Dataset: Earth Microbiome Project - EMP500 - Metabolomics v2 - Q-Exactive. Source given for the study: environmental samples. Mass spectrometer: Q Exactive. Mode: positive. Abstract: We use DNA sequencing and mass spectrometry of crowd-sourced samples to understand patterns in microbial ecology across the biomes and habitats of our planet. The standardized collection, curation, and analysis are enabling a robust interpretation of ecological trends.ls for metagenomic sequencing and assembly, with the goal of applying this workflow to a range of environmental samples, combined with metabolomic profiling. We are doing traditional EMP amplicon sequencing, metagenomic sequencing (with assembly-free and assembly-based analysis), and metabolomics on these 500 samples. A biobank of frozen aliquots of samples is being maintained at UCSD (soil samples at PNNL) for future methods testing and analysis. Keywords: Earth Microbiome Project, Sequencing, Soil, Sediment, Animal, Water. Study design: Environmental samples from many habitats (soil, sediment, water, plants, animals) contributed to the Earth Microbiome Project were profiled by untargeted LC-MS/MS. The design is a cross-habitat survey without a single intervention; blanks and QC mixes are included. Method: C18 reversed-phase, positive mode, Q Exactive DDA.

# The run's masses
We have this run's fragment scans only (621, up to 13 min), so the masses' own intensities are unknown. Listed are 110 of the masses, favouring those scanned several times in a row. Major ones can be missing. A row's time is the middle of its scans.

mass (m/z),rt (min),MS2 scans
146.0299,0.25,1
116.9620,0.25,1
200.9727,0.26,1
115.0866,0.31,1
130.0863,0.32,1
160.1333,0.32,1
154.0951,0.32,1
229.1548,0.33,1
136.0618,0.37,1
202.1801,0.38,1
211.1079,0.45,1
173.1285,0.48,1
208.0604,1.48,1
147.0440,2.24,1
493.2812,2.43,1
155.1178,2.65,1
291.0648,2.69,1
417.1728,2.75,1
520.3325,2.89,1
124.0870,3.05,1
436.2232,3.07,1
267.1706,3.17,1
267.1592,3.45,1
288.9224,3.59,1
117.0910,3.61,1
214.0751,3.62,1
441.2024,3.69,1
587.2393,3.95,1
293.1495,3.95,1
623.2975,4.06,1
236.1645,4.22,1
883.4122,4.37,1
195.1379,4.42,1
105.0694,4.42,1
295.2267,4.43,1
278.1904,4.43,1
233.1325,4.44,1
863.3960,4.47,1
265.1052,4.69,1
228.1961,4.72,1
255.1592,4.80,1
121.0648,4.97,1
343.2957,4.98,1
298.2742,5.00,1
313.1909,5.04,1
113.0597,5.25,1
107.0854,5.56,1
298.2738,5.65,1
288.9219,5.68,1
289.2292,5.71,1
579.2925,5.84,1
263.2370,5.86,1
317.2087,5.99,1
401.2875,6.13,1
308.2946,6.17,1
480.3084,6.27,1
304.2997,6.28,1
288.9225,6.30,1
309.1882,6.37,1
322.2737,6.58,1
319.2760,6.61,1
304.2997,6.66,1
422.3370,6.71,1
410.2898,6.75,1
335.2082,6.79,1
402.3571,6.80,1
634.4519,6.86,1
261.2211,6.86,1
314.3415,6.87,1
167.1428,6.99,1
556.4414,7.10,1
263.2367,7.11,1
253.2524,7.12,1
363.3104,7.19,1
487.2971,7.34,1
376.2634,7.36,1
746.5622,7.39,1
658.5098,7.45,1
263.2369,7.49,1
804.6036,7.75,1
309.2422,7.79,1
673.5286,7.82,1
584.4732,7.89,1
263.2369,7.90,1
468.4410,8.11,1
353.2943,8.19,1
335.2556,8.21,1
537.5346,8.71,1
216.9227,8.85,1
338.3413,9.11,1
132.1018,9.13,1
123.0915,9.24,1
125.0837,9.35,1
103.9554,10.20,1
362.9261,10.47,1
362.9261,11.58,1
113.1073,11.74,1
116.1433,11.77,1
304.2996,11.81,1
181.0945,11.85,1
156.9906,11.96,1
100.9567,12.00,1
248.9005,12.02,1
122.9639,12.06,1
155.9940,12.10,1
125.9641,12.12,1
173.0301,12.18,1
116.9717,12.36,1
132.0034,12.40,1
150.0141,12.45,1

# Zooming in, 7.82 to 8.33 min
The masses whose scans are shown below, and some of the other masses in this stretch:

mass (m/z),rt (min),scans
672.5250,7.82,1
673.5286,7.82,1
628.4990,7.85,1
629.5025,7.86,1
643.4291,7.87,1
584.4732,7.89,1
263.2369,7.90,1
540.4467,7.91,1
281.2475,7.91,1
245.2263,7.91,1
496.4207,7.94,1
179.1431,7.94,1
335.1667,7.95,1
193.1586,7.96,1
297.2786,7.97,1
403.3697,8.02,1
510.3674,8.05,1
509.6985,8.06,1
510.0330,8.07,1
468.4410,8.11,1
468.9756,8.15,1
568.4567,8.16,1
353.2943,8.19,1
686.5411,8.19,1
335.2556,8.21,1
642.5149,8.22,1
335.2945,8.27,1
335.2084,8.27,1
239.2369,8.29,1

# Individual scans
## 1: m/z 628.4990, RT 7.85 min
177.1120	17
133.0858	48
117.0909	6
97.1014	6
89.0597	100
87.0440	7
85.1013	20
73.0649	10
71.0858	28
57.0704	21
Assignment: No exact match. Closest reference: Polidocanol, CCCCCCCCCCCCOCCOCCOCCOCCOCCOCCOCCOCCOCCO ([M+NH4]+ 600.4681), shifted by +28.0313 (+C2H4). (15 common, 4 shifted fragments) That gives C32H66O10 ([M+NH4]+). Probably C2H4 more (chain two carbons longer, or two methyls); the site is not known.
Annotated peaks: 177.1120: C8H17O4+; 133.0858: C6H13O3+; 117.0909: C6H13O2+; 97.1014: C7H13+; 89.0597: C4H9O2+; 87.0440: C4H7O2+; 85.1013: C6H13+; 73.0649: C4H9O+; 71.0858: C5H11+; 57.0704: C4H9+

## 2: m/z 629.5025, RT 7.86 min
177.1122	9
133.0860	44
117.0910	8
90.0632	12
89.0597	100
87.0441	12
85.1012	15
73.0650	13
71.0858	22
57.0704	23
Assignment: Likely formula C32H66O10 ([M+NH4]+, ion C32H70NO10+). Likely class: Organooxygen compounds. The selected precursor is its M+1 isotope peak.

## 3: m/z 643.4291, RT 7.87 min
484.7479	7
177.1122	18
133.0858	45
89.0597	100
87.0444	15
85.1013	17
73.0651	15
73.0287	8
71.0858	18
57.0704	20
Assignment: Low-mass fragments fit 133.0858 C6H13O3+, 89.0597 C4H9O2+, 87.0444 C4H7O2+, 85.1013 C6H13+, 73.0651 C4H9O+, 73.0287 C3H5O2+, 71.0858 C5H11+, 57.0704 C4H9+. Often a marker: 133.0858 (polyethylene glycol unit), 89.0597 (polyethylene glycol unit); isomers are possible.

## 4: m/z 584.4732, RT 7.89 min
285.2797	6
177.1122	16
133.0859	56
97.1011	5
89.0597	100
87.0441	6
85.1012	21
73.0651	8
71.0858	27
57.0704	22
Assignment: Tentatively CCCCCCCCCCCCCCOCCOCCOCCOCCOCCOCCOCCOCCO or a related isomer (C30H62O9, [M+NH4]+). Likely class: Organooxygen compounds.
Annotated peaks: 285.2797: C18H37O2+; 177.1122: C8H17O4+; 133.0859: C6H13O3+; 97.1011: C7H13+; 89.0597: C4H9O2+; 87.0441: C4H7O2+; 85.1012: C6H13+; 73.0651: C4H9O+; 71.0858: C5H11+; 57.0704: C4H9+

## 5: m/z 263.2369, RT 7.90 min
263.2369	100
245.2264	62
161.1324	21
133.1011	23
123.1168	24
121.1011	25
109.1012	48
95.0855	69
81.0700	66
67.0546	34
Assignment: The ion is C18H31O+. Likely class: Fatty Acyls.
Annotated peaks: 263.2369: precursor; 245.2264: C18H29+; 161.1324: C12H17+; 133.1011: C10H13+; 123.1168: C9H15+; 121.1011: C9H13+; 109.1012: C8H13+; 95.0855: C7H11+; 81.0700: C6H9+; 67.0546: C5H7+

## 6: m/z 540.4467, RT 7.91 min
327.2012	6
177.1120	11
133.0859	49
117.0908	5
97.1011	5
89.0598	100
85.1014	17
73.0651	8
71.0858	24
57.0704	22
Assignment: Tentatively CCCCCCCCCCCCCCOCCOCCOCCOCCOCCOCCOCCO or a related isomer (C28H58O8, [M+NH4]+). Likely class: Organooxygen compounds.
Annotated peaks: 327.2012: C14H31O8+; 117.0908: C6H13O2+; 97.1011: C7H13+; 85.1014: C6H13+; 73.0651: C4H9O+; 71.0858: C5H11+; 57.0704: C4H9+

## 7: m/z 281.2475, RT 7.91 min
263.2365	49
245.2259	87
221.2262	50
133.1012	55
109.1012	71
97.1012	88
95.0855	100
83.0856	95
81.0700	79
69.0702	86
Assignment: The ion is C18H33O2+. Likely class: Fatty Acyls.
Annotated peaks: 263.2365: C18H31O+; 245.2259: C18H29+; 221.2262: C16H29+; 133.1012: C10H13+; 109.1012: C8H13+; 97.1012: C7H13+; 95.0855: C7H11+; 83.0856: C6H11+; 81.0700: C6H9+; 69.0702: C5H9+

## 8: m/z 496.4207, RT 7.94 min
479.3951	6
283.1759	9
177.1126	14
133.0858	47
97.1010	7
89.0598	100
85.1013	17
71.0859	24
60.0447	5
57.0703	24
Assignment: Tentatively 3,6,9,12,15,18-Hexaoxadotriacontan-1-ol, CCCCCCCCCCCCCCOCCOCCOCCOCCOCCOCCO or a related isomer (C26H54O7, [M+NH4]+). Likely class: Organooxygen compounds.
Annotated peaks: 479.3951: C26H55O7+; 283.1759: C12H27O7+; 97.1010: C7H13+; 85.1013: C6H13+; 71.0859: C5H11+; 57.0703: C4H9+

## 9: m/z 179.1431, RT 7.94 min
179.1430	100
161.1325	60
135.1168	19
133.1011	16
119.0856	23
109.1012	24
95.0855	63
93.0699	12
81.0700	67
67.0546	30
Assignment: The ion is C12H19O+.
Annotated peaks: 179.1430: precursor; 161.1325: C12H17+; 135.1168: C10H15+; 133.1011: C10H13+; 119.0856: C9H11+; 109.1012: C8H13+; 95.0855: C7H11+; 93.0699: C7H9+; 81.0700: C6H9+; 67.0546: C5H7+

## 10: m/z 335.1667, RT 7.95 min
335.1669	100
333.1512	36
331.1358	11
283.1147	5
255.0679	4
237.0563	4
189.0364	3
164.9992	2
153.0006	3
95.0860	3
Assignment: Low-mass fragments fit 95.0860 C7H11+.

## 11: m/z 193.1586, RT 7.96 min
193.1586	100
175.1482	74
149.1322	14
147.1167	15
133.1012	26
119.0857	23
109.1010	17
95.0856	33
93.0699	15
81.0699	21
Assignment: The ion is C13H21O+.
Annotated peaks: 193.1586: precursor; 175.1482: C13H19+; 149.1322: C11H17+; 147.1167: C11H15+; 133.1012: C10H13+; 119.0857: C9H11+; 109.1010: C8H13+; 95.0856: C7H11+; 93.0699: C7H9+; 81.0699: C6H9+

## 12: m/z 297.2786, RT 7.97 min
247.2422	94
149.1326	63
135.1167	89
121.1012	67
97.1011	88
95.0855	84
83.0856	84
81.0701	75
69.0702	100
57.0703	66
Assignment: Tentatively the lipid FA 18:1 methyl ester (C19H36O2, [M+H]+).
Annotated peaks: 247.2422: C18H31+; 149.1326: C11H17+; 135.1167: C10H15+; 121.1012: C9H13+; 97.1011: C7H13+; 95.0855: C7H11+; 83.0856: C6H11+; 81.0701: C6H9+; 69.0702: C5H9+; 57.0703: C4H9+

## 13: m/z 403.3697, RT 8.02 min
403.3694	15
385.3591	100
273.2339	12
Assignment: Likely formula C24H51O2P ([M+H]+, ion C24H52O2P+).

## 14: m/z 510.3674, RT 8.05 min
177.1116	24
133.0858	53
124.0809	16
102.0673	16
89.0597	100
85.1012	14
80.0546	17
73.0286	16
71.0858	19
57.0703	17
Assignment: Low-mass fragments fit 133.0858 C6H13O3+, 89.0597 C4H9O2+, 85.1012 C6H13+, 73.0286 C3H5O2+, 71.0858 C5H11+, 57.0703 C4H9+. Often a marker: 133.0858 (polyethylene glycol unit), 89.0597 (polyethylene glycol unit); isomers are possible.

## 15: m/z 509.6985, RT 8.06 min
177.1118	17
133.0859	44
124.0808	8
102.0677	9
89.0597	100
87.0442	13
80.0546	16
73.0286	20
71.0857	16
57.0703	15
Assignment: Low-mass fragments fit 133.0859 C6H13O3+, 89.0597 C4H9O2+, 87.0442 C4H7O2+, 73.0286 C3H5O2+, 71.0857 C5H11+, 57.0703 C4H9+. Often a marker: 133.0859 (polyethylene glycol unit), 89.0597 (polyethylene glycol unit); isomers are possible.

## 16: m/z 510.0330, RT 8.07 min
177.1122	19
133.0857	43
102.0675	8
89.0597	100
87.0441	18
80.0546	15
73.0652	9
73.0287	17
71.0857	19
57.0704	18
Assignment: Low-mass fragments fit 133.0857 C6H13O3+, 89.0597 C4H9O2+, 87.0441 C4H7O2+, 73.0652 C4H9O+, 73.0287 C3H5O2+, 71.0857 C5H11+. Often a marker: 133.0857 (polyethylene glycol unit), 89.0597 (polyethylene glycol unit); isomers are possible.

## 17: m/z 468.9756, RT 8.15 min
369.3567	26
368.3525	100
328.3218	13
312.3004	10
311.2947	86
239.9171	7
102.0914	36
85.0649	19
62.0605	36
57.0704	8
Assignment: Low-mass fragments fit 102.0914 C5H12NO+, 85.0649 C5H9O+, 62.0605 C2H8NO+, 57.0704 C4H9+.

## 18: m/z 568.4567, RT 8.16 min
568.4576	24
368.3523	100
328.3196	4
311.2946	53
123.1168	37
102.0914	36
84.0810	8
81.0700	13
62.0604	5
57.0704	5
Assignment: The ion is C33H62NO6+. Likely class: Fatty Acyls.
Annotated peaks: 568.4576: precursor; 368.3523: C23H46NO2+; 311.2946: C20H39O2+; 123.1168: C9H15+; 102.0914: C5H12NO+; 84.0810: C5H10N+; 81.0700: C6H9+; 62.0604: C2H8NO+; 57.0704: C4H9+

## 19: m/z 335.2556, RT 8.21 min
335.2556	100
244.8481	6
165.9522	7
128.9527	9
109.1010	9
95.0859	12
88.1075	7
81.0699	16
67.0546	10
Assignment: Likely formula C19H36O3 ([M+Na]+, ion C19H36NaO3+). Likely class: Fatty Acyls. Another ion of the same compound would help confirm this.
Annotated peaks: 335.2556: precursor; 109.1010: C8H13+; 95.0859: C7H11+; 81.0699: C6H9+; 67.0546: C5H7+

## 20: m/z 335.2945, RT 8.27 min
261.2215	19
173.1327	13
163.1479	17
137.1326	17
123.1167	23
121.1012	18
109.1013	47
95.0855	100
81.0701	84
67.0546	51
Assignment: The ion is C22H39O2+.
Annotated peaks: 261.2215: C18H29O+; 173.1327: C13H17+; 163.1479: C12H19+; 137.1326: C10H17+; 123.1167: C9H15+; 121.1012: C9H13+; 109.1013: C8H13+; 95.0855: C7H11+; 81.0701: C6H9+; 67.0546: C5H7+

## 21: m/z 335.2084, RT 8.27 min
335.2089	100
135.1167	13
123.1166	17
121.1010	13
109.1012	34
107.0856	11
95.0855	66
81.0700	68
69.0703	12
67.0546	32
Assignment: Low-mass fragments fit 135.1167 C10H15+, 123.1166 C9H15+, 121.1010 C9H13+, 109.1012 C8H13+, 107.0856 C8H11+, 95.0855 C7H11+, 81.0700 C6H9+, 69.0703 C5H9+, 67.0546 C5H7+.

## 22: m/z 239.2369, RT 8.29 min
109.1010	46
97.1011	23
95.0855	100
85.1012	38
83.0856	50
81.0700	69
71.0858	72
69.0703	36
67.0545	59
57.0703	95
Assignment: The ion is C16H31O+. Likely class: Fatty Acyls.
Annotated peaks: 109.1010: C8H13+; 97.1011: C7H13+; 95.0855: C7H11+; 85.1012: C6H13+; 83.0856: C6H11+; 81.0700: C6H9+; 71.0858: C5H11+; 69.0703: C5H9+; 67.0545: C5H7+; 57.0703: C4H9+

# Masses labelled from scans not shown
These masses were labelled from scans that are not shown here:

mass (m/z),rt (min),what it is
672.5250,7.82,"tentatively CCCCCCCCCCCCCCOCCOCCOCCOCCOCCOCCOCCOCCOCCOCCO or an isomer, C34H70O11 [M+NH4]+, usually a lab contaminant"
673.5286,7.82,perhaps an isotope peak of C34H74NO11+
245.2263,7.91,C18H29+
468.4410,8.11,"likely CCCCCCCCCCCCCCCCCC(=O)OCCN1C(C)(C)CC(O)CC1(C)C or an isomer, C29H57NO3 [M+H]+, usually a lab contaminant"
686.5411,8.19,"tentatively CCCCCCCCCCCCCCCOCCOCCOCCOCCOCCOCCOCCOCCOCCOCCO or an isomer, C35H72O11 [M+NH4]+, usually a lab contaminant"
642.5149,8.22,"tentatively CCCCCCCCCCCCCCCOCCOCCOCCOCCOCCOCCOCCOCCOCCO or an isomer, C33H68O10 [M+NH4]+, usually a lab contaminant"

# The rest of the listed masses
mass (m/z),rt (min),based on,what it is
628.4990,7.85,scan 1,"probably C32H66O10 [M+NH4]+, in a PEG-type series, so probably a contaminant"
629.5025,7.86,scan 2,perhaps an isotope peak of C32H70NO10+
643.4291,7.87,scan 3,unlabelled
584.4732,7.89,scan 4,"tentatively CCCCCCCCCCCCCCOCCOCCOCCOCCOCCOCCOCCOCCO or an isomer, C30H62O9 [M+NH4]+, usually a lab contaminant"
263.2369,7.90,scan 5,C18H31O+
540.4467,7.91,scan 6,"tentatively CCCCCCCCCCCCCCOCCOCCOCCOCCOCCOCCOCCO or an isomer, C28H58O8 [M+NH4]+, usually a lab contaminant"
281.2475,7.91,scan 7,C18H33O2+
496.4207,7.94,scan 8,"tentatively 3,6,9,12,15,18-Hexaoxadotriacontan-1-ol or an isomer, C26H54O7 [M+NH4]+, usually a lab contaminant"
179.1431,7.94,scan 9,C12H19O+
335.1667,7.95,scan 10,unlabelled
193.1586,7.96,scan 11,C13H21O+
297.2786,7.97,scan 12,"tentatively FA 18:1 methyl ester, C19H36O2 [M+H]+"
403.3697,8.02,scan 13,probably C24H51O2P [M+H]+
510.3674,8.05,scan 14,unlabelled
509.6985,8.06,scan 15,unlabelled
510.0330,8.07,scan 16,unlabelled
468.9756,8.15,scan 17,unlabelled
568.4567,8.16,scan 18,C33H62NO6+
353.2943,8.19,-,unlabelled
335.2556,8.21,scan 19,probably C19H36O3 [M+Na]+
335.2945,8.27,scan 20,C22H39O2+
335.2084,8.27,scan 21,unlabelled
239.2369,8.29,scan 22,C16H31O+